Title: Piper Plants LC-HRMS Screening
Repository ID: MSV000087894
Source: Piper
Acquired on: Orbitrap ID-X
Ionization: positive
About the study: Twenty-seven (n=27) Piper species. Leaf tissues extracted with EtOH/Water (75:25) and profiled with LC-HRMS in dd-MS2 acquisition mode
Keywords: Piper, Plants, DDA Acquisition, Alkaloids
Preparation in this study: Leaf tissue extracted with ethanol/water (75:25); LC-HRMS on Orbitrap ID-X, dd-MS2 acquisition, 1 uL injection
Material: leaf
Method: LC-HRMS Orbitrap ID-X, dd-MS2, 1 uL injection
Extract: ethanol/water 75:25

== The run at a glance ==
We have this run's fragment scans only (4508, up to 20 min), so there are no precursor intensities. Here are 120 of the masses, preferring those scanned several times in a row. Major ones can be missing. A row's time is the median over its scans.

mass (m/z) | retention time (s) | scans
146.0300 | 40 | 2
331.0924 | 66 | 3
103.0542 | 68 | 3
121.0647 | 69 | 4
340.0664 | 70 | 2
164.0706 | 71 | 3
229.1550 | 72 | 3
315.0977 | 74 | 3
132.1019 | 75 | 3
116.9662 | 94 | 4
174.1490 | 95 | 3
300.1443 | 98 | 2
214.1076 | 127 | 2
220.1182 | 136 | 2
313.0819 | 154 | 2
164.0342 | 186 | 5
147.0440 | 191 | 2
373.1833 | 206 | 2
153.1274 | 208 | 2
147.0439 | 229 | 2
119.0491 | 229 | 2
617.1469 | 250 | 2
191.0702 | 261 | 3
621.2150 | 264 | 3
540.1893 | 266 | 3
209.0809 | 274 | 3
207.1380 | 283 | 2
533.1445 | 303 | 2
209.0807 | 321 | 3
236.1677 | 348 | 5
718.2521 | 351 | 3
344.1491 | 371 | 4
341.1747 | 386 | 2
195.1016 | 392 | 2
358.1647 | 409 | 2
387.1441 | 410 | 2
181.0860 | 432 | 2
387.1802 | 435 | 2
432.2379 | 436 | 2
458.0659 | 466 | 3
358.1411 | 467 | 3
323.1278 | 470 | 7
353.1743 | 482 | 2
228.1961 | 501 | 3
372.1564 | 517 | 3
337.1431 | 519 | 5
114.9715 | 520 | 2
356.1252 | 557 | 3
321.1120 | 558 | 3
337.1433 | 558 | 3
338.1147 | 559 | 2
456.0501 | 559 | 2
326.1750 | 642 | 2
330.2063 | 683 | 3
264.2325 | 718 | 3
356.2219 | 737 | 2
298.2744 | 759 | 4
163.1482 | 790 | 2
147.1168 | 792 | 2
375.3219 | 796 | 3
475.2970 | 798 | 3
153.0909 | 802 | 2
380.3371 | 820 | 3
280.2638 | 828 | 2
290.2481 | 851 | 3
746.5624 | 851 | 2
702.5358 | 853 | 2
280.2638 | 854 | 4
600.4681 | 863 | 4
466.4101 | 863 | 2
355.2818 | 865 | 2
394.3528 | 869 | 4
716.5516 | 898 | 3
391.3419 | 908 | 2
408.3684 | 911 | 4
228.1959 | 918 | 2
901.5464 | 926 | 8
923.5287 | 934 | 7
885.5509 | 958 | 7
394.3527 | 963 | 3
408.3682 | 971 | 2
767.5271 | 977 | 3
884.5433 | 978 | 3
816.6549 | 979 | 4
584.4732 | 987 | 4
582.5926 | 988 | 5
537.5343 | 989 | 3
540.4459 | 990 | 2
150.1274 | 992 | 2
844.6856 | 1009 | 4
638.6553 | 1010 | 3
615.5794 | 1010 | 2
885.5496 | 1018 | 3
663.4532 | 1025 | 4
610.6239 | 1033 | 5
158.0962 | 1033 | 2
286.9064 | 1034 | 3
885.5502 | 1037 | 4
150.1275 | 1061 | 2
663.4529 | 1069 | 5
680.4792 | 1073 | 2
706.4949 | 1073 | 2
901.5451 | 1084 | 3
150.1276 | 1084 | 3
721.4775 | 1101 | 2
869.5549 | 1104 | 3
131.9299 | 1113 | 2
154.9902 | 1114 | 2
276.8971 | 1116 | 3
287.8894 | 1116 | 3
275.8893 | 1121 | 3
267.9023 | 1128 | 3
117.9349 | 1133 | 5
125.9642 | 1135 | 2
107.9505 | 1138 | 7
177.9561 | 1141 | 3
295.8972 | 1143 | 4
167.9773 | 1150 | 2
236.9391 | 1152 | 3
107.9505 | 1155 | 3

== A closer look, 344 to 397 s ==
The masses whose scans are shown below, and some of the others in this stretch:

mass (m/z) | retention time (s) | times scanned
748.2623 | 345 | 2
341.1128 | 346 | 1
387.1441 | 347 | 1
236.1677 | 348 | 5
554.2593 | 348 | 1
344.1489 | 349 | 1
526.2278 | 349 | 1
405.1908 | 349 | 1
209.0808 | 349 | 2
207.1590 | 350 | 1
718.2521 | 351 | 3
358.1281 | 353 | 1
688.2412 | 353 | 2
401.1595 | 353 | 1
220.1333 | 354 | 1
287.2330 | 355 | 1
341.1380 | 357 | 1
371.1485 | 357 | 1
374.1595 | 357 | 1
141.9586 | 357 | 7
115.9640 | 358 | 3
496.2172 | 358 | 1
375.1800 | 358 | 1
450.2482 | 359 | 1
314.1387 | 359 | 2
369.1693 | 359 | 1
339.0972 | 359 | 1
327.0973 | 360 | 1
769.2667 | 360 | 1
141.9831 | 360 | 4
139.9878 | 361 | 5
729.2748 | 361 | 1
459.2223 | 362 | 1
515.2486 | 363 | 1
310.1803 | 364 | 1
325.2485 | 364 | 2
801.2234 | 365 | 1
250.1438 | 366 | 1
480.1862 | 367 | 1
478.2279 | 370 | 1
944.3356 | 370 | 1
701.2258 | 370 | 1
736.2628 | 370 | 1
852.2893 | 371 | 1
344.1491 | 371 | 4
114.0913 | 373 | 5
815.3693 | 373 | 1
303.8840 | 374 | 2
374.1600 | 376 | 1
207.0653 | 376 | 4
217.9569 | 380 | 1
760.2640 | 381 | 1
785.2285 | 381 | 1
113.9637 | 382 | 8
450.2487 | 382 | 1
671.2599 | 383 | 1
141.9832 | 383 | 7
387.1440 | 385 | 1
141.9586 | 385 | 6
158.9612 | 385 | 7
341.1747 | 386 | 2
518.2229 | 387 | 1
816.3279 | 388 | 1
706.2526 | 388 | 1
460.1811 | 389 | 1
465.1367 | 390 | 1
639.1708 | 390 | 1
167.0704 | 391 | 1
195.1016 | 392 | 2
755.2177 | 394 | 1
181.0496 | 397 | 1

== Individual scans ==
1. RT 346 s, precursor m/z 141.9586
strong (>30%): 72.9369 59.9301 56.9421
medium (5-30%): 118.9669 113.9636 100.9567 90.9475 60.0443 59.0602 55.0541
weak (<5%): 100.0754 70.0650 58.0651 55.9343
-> Reads as inorganic or metal-containing ion.

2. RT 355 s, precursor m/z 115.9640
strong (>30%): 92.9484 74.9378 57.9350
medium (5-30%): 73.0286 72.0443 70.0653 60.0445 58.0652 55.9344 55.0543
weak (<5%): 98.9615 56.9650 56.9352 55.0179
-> Reads as nickel adduct ion (NiC2H4NO+).

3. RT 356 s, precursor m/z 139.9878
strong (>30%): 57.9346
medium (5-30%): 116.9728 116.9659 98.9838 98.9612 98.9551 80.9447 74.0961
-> Reads as inorganic or metal-containing ion.

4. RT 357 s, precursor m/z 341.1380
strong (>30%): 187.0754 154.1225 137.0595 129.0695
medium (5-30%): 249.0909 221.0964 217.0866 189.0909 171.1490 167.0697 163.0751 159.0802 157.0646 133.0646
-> Composition C20H21O5+; not identified further.
Peaks: 129.0695 = C10H9+ | 133.0646 = C9H9O+ | 137.0595 = C8H9O2+ | 157.0646 = C11H9O+ | 159.0802 = C11H11O+ | 163.0751 = C10H11O2+ | 167.0697 = C9H11O3+ | 187.0754 = C12H11O2+ | 189.0909 = C12H13O2+ | 221.0964 = C16H13O+ | 249.0909 = C17H13O2+ (C3H8O3 lost)

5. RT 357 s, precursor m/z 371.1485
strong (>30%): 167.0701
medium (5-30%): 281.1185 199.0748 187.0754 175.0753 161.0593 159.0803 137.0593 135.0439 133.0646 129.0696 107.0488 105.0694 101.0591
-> Tentative composition C21H23O6+.
Peaks: 101.0591 = C5H9O2+ | 105.0694 = C8H9+ | 107.0488 = C7H7O+ | 129.0696 = C10H9+ | 133.0646 = C9H9O+ | 135.0439 = C8H7O2+ | 137.0593 = C8H9O2+ | 159.0803 = C11H11O+ | 161.0593 = C10H9O2+ | 167.0701 = C9H11O3+ | 175.0753 = C11H11O2+ | 187.0754 = C12H11O2+ | 199.0748 = C13H11O2+

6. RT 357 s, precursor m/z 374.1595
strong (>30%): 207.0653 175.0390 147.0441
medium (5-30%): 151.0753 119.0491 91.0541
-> Composition C20H24NO6+; not identified further. Likely class: Cinnamic acids and derivatives.
Peaks: 91.0541 = C7H7+ | 119.0491 = C8H7O+ | 147.0441 = C9H7O2+ | 151.0753 = C9H11O2+ | 175.0390 = C10H7O3+ | 207.0653 = C11H11O4+

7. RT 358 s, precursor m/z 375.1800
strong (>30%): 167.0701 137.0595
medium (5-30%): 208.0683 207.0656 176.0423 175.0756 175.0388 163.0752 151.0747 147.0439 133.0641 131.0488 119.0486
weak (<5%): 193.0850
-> Composition C21H27O6+; not identified further.
Chance of each structure: COc1cc(CC(CO)C(CO)Cc2cc(OC)c(O)c(OC)c2)ccc1O as [M+H-H2O]+ 0.18 | COc1cc(CC2COCC2Cc2cc(OC)c(O)c(OC)c2)ccc1O as [M+H]+ (in silico) 0.04 | not listed 0.78
Peaks: 119.0486 = C8H7O+ | 131.0488 = C9H7O+ | 133.0641 = C9H9O+ | 137.0595 = C8H9O2+ | 147.0439 = C9H7O2+ | 151.0747 = C9H11O2+ | 163.0752 = C10H11O2+ | 167.0701 = C9H11O3+ | 175.0388 = C10H7O3+ | 175.0756 = C11H11O2+ | 193.0850 = C11H13O3+ | 207.0656 = C11H11O4+

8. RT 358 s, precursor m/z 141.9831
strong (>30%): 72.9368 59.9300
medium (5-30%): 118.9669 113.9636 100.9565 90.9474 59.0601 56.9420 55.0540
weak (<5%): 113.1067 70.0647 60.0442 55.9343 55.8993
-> Reads as inorganic or metal-containing ion.

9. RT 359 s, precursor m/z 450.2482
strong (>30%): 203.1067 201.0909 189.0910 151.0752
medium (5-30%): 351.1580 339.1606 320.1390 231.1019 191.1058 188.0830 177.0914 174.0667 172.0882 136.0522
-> Ion C24H36NO7+, likely [M+NH4]+ of C24H32O7; structure open. Likely class: Furanoid lignans.
Chance of each structure for C24H32O7 [M+NH4]+: CCOC(c1ccc(OC)c(OC)c1)C1COC(c2ccc(OC)c(OC)c2)C1CO (in silico) 0.07 | 2,5-bis(3,4-dimethoxyphenyl)-3,4-bis(methoxymethyl)oxolane, COCC1C(c2ccc(OC)c(OC)c2)OC(c2ccc(OC)c(OC)c2)C1COC 0.06 | COCC1C(c2ccc(OC)c(OC)c2)c2cc(OC)c(OC)cc2CC1(O)COC 0.03 | not listed 0.84
Peaks: 136.0522 = C8H8O2+• | 151.0752 = C9H11O2+ | 177.0914 = C11H13O2+ | 188.0830 = C12H12O2+• | 189.0910 = C12H13O2+ | 191.1058 = C12H15O2+ | 201.0909 = C13H13O2+ | 203.1067 = C13H15O2+ | 231.1019 = C14H15O3+ | 351.1580 = C22H23O4+

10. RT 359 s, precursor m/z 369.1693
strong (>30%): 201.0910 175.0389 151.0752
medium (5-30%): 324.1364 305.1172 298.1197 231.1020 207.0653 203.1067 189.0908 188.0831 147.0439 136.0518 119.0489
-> Composition C22H25O5+; not identified further.
Peaks: 119.0489 = C8H7O+ | 136.0518 = C8H8O2+• | 147.0439 = C9H7O2+ | 151.0752 = C9H11O2+ | 175.0389 = C10H7O3+ | 188.0831 = C12H12O2+• | 189.0908 = C12H13O2+ | 201.0910 = C13H13O2+ | 203.1067 = C13H15O2+ | 207.0653 = C11H11O4+ | 231.1020 = C14H15O3+ | 305.1172 = C20H17O3+

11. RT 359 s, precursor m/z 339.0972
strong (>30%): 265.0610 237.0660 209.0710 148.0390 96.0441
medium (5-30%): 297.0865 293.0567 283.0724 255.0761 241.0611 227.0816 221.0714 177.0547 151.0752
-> Ion C18H15N2O5+, likely [M+H]+ of C18H14N2O5; structure open.
Peaks: 96.0441 = C5H6NO+ | 148.0390 = C8H6NO2+ | 177.0547 = C10H9O3+ | 209.0710 = C13H9N2O+ | 221.0714 = C14H9N2O+ | 227.0816 = C13H11N2O2+ | 237.0660 = C14H9N2O2+ | 241.0611 = C13H9N2O3+ (C5H6O2 lost) | 255.0761 = C14H11N2O3+ (C4H4O2 lost) | 265.0610 = C15H9N2O3+ (C3H6O2 lost) | 297.0865 = C16H13N2O4+ (C2H2O lost)

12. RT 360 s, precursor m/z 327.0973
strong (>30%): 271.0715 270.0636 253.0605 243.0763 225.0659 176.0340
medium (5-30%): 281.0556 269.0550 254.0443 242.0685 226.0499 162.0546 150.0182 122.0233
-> Tentative composition C17H15N2O5+.
Peaks: 122.0233 = C6H4NO2+ | 150.0182 = C7H4NO3+ | 162.0546 = C9H8NO2+ | 176.0340 = C9H6NO3+ | 225.0659 = C13H9N2O2+ | 226.0499 = C13H8NO3+ | 242.0685 = C13H10N2O3+• | 243.0763 = C13H11N2O3+ (C4H4O2 lost) | 253.0605 = C14H9N2O3+ (C3H6O2 lost) | 254.0443 = C14H8NO4+ (C3H7NO lost) | 269.0550 = C14H9N2O4+ (C3H6O lost) | 270.0636 = C14H10N2O4+• | 271.0715 = C14H11N2O4+ (C3H4O lost) | 281.0556 = C15H9N2O4+ (C2H6O lost)

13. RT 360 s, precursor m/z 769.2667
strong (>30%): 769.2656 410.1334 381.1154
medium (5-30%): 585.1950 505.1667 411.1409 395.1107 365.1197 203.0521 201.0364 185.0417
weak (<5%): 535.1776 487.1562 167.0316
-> Ion C37H46NaO16+, likely [M+Na]+ of C37H46O16; structure open. Likely class: Lignan glycosides.
Peaks: 167.0316 = C6H8NaO4+ | 185.0417 = C6H10NaO5+ | 201.0364 = C6H10NaO6+ | 203.0521 = C6H12NaO6+ | 365.1197 = C16H22NaO8+ | 381.1154 = C16H22NaO9+ | 410.1334 = C21H23NaO7+• | 411.1409 = C21H24NaO7+ | 487.1562 = C23H28NaO10+ | 505.1667 = C23H30NaO11+ | 535.1776 = C24H32NaO12+ | 769.2656 = C37H46NaO16+ (precursor)

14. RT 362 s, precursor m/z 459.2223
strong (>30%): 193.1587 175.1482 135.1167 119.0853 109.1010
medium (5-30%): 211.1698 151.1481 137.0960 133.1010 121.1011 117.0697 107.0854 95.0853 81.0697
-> Tentatively CC1=CC(=O)CC(C)(C)C1CCC(C)OC1OC(COC(=O)CC(=O)O)C(O)C(O)C1O or a related isomer (C22H34O10, [M+H]+). Likely class: Fatty Acyls.
Peaks: 81.0697 = C6H9+ | 95.0853 = C7H11+ | 107.0854 = C8H11+ | 109.1010 = C8H13+ | 117.0697 = C9H9+ | 119.0853 = C9H11+ | 121.1011 = C9H13+ | 133.1010 = C10H13+ | 135.1167 = C10H15+ | 137.0960 = C9H13O+ | 151.1481 = C11H19+ | 175.1482 = C13H19+ | 193.1587 = C13H21O+ | 211.1698 = C13H23O2+

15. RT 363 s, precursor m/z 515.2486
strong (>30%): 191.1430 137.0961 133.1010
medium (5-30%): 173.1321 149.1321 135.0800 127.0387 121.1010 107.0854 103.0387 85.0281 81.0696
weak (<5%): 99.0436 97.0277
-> Composition C25H39O11+; not identified further.
Peaks: 81.0696 = C6H9+ | 85.0281 = C4H5O2+ | 97.0277 = C5H5O2+ | 99.0436 = C5H7O2+ | 103.0387 = C4H7O3+ | 107.0854 = C8H11+ | 121.1010 = C9H13+ | 127.0387 = C6H7O3+ | 133.1010 = C10H13+ | 135.0800 = C9H11O+ | 137.0961 = C9H13O+ | 149.1321 = C11H17+ | 173.1321 = C13H17+ | 191.1430 = C13H19O+

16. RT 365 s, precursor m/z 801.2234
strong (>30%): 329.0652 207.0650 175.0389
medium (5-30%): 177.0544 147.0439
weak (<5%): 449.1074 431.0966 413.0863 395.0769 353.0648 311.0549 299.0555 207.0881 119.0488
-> Ion C38H41O19+, likely [M+H]+ of C38H40O19; structure open. Likely class: Flavonoids.
Peaks: 147.0439 = C9H7O2+ | 175.0389 = C10H7O3+ | 177.0544 = C10H9O3+ | 207.0650 = C11H11O4+ | 329.0652 = C17H13O7+ | 431.0966 = C21H19O10+

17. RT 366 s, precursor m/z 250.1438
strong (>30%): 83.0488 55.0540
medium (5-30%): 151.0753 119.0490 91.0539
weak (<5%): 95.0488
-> Composition C14H20NO3+; not identified further.
Peaks: 55.0540 = C4H7+ | 83.0488 = C5H7O+ | 91.0539 = C7H7+ | 119.0490 = C8H7O+ | 151.0753 = C9H11O2+ (C5H9NO lost)

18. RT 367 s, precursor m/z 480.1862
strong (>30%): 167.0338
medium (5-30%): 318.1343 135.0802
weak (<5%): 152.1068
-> Ion C23H30NO10+, likely [M+H]+ of C23H29NO10; structure open.
Peaks: 135.0802 = C9H11O+ | 167.0338 = C8H7O4+ | 318.1343 = C17H20NO5+

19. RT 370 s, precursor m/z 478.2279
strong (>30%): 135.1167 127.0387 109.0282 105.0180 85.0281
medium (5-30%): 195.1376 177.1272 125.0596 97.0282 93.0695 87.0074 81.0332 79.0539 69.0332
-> Ion C21H36NO11+, likely [M+NH4]+ of C21H32O11; structure open.
Chance of each structure for C21H32O11 [M+NH4]+: CCC=CCC1C(CC(=O)O)CCC1OC1OC(COC(=O)CC(=O)O)C(O)C(O)C1O (in silico) 0.12 | not listed 0.88
Peaks: 69.0332 = C4H5O+ | 79.0539 = C6H7+ | 81.0332 = C5H5O+ | 85.0281 = C4H5O2+ | 87.0074 = C3H3O3+ | 93.0695 = C7H9+ | 97.0282 = C5H5O2+ | 105.0180 = C3H5O4+ | 109.0282 = C6H5O2+ | 125.0596 = C7H9O2+ | 127.0387 = C6H7O3+ | 135.1167 = C10H15+ | 177.1272 = C12H17O+ | 195.1376 = C12H19O2+

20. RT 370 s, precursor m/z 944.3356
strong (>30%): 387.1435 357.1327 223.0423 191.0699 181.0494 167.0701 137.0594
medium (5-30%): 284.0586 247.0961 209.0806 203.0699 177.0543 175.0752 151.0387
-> No annotation.

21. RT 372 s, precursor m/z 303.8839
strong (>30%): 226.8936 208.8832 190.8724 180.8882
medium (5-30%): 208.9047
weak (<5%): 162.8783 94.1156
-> Reads as inorganic or metal-containing ion.

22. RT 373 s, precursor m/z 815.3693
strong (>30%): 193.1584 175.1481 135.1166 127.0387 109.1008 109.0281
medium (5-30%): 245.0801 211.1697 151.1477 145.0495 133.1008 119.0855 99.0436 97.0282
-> Tentative composition C39H59O18+.
Peaks: 97.0282 = C5H5O2+ | 99.0436 = C5H7O2+ | 109.0281 = C6H5O2+ | 109.1008 = C8H13+ | 119.0855 = C9H11+ | 127.0387 = C6H7O3+ | 133.1008 = C10H13+ | 135.1166 = C10H15+ | 145.0495 = C6H9O4+ | 151.1477 = C11H19+ | 175.1481 = C13H19+ | 193.1584 = C13H21O+ | 211.1697 = C13H23O2+ | 245.0801 = C14H13O4+

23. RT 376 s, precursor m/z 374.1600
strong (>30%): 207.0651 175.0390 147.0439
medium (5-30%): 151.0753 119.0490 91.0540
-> Composition C20H24NO6+; not identified further. Likely class: Cinnamic acids and derivatives.
Peaks: 91.0540 = C7H7+ | 119.0490 = C8H7O+ | 147.0439 = C9H7O2+ | 151.0753 = C9H11O2+ | 175.0390 = C10H7O3+ | 207.0651 = C11H11O4+

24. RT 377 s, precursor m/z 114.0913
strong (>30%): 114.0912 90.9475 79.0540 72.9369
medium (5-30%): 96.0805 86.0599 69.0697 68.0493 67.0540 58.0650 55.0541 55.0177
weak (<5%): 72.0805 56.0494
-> Ion C6H12NO+, likely [M+H]+ of C6H11NO; structure open.

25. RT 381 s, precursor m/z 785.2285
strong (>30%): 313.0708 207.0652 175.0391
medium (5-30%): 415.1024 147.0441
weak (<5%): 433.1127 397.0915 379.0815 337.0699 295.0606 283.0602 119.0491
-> Composition C38H41O18+; not identified further. Likely class: Flavonoids.
Peaks: 147.0441 = C9H7O2+ | 175.0391 = C10H7O3+ | 207.0652 = C11H11O4+ | 313.0708 = C17H13O6+ | 415.1024 = C21H19O9+

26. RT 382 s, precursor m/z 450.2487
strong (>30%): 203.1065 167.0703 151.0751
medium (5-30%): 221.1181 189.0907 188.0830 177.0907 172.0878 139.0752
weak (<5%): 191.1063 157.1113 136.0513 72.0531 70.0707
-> Ion C24H36NO7+, likely [M+NH4]+ of C24H32O7; structure open.
Chance of each structure for C24H32O7 [M+NH4]+: CCOC(c1ccc(OC)c(OC)c1)C1COC(c2ccc(OC)c(OC)c2)C1CO (in silico) 0.07 | 2,5-bis(3,4-dimethoxyphenyl)-3,4-bis(methoxymethyl)oxolane, COCC1C(c2ccc(OC)c(OC)c2)OC(c2ccc(OC)c(OC)c2)C1COC 0.06 | COCC1C(c2ccc(OC)c(OC)c2)c2cc(OC)c(OC)cc2CC1(O)COC 0.03 | not listed 0.84
Peaks: 139.0752 = C8H11O2+ | 151.0751 = C9H11O2+ | 167.0703 = C9H11O3+ | 177.0907 = C11H13O2+ | 188.0830 = C12H12O2+• | 189.0907 = C12H13O2+ | 203.1065 = C13H15O2+

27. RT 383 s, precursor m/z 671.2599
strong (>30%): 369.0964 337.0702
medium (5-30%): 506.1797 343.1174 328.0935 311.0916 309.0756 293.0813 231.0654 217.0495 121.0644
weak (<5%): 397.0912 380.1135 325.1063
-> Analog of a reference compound (COc1cc(C2c3c(cc(OC)c(O)c3OC)C=C(C(=O)NCCc3ccc(O)cc3)C2C(=O)NCCc2ccc(O)cc2)cc(OC)c1O); mass difference -14.0157, -CH2. Formula C37H38N2O10, [M+H]+. Suggests one CH2 fewer (demethylated form or lower homolog). The scaffold is a hypothesis.
Peaks: 121.0644 = C8H9O+ | 217.0495 = C12H9O4+ | 231.0654 = C13H11O4+ | 293.0813 = C18H13O4+ | 309.0756 = C18H13O5+ | 311.0916 = C18H15O5+ | 325.1063 = C19H17O5+ | 337.0702 = C19H13O6+ | 343.1174 = C19H19O6+ | 369.0964 = C20H17O7+ | 380.1135 = C21H18NO6+ | 506.1797 = C28H28NO8+

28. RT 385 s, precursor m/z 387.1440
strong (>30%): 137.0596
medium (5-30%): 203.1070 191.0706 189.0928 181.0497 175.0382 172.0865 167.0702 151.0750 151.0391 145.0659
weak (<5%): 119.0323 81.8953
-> Composition C21H23O7+; not identified further.
Peaks: 137.0596 = C8H9O2+ | 151.0391 = C8H7O3+ | 151.0750 = C9H11O2+ | 167.0702 = C9H11O3+ | 175.0382 = C10H7O3+ | 181.0497 = C9H9O4+ | 191.0706 = C11H11O3+ | 203.1070 = C13H15O2+

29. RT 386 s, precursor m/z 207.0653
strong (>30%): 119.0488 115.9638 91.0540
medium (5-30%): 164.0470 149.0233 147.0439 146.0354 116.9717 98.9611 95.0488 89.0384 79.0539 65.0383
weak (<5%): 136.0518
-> Composition C11H11O4+; not identified further.
Peaks: 65.0383 = C5H5+ | 79.0539 = C6H7+ | 89.0384 = C7H5+ | 91.0540 = C7H7+ | 95.0488 = C6H7O+ | 119.0488 = C8H7O+ (C3H4O3 lost) | 147.0439 = C9H7O2+ (C2H4O2 lost) | 149.0233 = C8H5O3+ (C3H6O lost)

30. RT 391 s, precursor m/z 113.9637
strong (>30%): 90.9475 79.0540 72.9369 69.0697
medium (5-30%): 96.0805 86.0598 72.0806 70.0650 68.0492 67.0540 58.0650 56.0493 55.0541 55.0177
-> Reads as iron adduct ion (FeC2H4NO+). This scan alone may not settle the call.

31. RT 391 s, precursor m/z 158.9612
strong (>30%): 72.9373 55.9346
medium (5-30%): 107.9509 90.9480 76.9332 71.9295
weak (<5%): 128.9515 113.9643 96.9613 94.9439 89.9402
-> Reads as inorganic or metal-containing ion.

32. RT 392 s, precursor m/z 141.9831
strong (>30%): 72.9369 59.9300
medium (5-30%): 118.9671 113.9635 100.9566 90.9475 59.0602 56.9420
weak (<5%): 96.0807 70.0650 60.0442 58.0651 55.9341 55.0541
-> Reads as inorganic or metal-containing ion.

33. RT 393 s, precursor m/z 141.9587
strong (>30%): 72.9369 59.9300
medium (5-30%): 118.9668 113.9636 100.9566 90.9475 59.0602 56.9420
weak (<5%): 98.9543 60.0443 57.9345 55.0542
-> Reads as inorganic or metal-containing ion.

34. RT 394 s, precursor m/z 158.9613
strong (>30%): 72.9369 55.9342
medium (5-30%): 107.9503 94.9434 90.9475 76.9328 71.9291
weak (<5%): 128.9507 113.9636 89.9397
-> Reads as salt cluster ion.

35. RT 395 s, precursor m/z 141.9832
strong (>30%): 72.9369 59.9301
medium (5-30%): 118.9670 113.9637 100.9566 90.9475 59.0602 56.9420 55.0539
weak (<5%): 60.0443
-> Reads as inorganic or metal-containing ion.

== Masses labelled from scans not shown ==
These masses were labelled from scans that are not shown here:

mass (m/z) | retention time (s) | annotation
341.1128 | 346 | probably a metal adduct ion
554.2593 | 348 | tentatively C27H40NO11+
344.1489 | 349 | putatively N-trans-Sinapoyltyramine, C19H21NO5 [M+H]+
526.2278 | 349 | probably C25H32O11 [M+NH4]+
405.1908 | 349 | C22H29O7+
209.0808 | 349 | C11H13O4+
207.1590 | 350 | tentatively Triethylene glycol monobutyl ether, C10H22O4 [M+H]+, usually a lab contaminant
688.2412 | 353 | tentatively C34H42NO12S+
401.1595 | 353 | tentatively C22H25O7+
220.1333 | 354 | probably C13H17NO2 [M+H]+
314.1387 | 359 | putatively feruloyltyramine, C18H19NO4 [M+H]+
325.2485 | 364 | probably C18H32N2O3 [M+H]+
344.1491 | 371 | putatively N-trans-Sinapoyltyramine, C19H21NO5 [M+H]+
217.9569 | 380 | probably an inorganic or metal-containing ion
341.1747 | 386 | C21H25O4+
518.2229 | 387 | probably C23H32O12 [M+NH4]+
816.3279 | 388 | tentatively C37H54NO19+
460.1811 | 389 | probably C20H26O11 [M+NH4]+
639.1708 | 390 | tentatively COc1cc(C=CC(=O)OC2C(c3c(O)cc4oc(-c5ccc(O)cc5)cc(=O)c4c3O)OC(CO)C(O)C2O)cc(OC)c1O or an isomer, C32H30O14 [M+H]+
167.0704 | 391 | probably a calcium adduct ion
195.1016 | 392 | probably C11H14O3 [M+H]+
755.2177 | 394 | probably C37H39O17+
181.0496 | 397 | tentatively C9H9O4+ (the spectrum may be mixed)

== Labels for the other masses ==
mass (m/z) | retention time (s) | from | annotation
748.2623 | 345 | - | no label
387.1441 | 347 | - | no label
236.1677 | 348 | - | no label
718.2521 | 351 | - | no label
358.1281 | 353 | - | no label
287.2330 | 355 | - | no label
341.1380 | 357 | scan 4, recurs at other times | C20H21O5+ (perhaps background, or a peak's tail)
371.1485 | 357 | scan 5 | tentatively C21H23O6+
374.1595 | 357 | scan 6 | C20H24NO6+
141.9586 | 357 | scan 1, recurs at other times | probably an inorganic or metal-containing ion (perhaps background, or a peak's tail)
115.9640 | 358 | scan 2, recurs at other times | probably a nickel adduct ion (perhaps background, or a peak's tail)
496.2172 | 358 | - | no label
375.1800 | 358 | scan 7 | C21H27O6+
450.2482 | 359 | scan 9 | probably C24H32O7 [M+NH4]+
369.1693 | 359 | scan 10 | C22H25O5+
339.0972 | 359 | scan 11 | probably C18H14N2O5 [M+H]+
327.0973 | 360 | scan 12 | tentatively C17H15N2O5+
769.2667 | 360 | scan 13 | probably C37H46O16 [M+Na]+
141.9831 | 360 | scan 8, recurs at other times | probably an inorganic or metal-containing ion (perhaps background, or a peak's tail)
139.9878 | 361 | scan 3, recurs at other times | probably an inorganic or metal-containing ion (perhaps background, or a peak's tail)
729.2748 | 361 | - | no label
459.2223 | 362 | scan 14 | tentatively CC1=CC(=O)CC(C)(C)C1CCC(C)OC1OC(COC(=O)CC(=O)O)C(O)C(O)C1O or an isomer, C22H34O10 [M+H]+
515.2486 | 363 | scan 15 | C25H39O11+
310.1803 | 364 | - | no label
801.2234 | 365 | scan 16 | probably C38H40O19 [M+H]+
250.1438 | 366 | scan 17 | C14H20NO3+
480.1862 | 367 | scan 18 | probably C23H29NO10 [M+H]+
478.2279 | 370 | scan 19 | probably C21H32O11 [M+NH4]+
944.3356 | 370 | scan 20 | no label
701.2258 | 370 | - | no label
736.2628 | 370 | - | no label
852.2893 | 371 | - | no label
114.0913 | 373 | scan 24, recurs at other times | probably C6H11NO [M+H]+ (perhaps background, or a peak's tail)
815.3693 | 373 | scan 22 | tentatively C39H59O18+
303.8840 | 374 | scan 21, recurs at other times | probably an inorganic or metal-containing ion (perhaps background, or a peak's tail)
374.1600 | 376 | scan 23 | C20H24NO6+
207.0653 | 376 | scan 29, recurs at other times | C11H11O4+ (perhaps background, or a peak's tail)
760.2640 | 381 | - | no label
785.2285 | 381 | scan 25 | C38H41O18+
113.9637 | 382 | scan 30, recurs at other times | probably an iron adduct ion (perhaps background, or a peak's tail)
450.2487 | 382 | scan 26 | probably C24H32O7 [M+NH4]+
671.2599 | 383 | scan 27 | probably C37H38N2O10 [M+H]+
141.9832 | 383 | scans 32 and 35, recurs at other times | probably an inorganic or metal-containing ion (perhaps background, or a peak's tail)
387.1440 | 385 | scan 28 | C21H23O7+
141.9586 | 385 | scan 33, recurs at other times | probably an inorganic or metal-containing ion (perhaps background, or a peak's tail)
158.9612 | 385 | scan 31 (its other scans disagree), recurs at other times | probably an inorganic or metal-containing ion (perhaps background, or a peak's tail)
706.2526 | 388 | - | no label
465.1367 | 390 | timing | probably [M+Na]+ of the molecule that gives 460.1811 (C20H26O11)

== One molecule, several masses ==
- At 389 s, 2 masses probably come from one molecule, C20H26O11: 460.1811 [M+NH4]+ and 465.1367 [M+Na]+.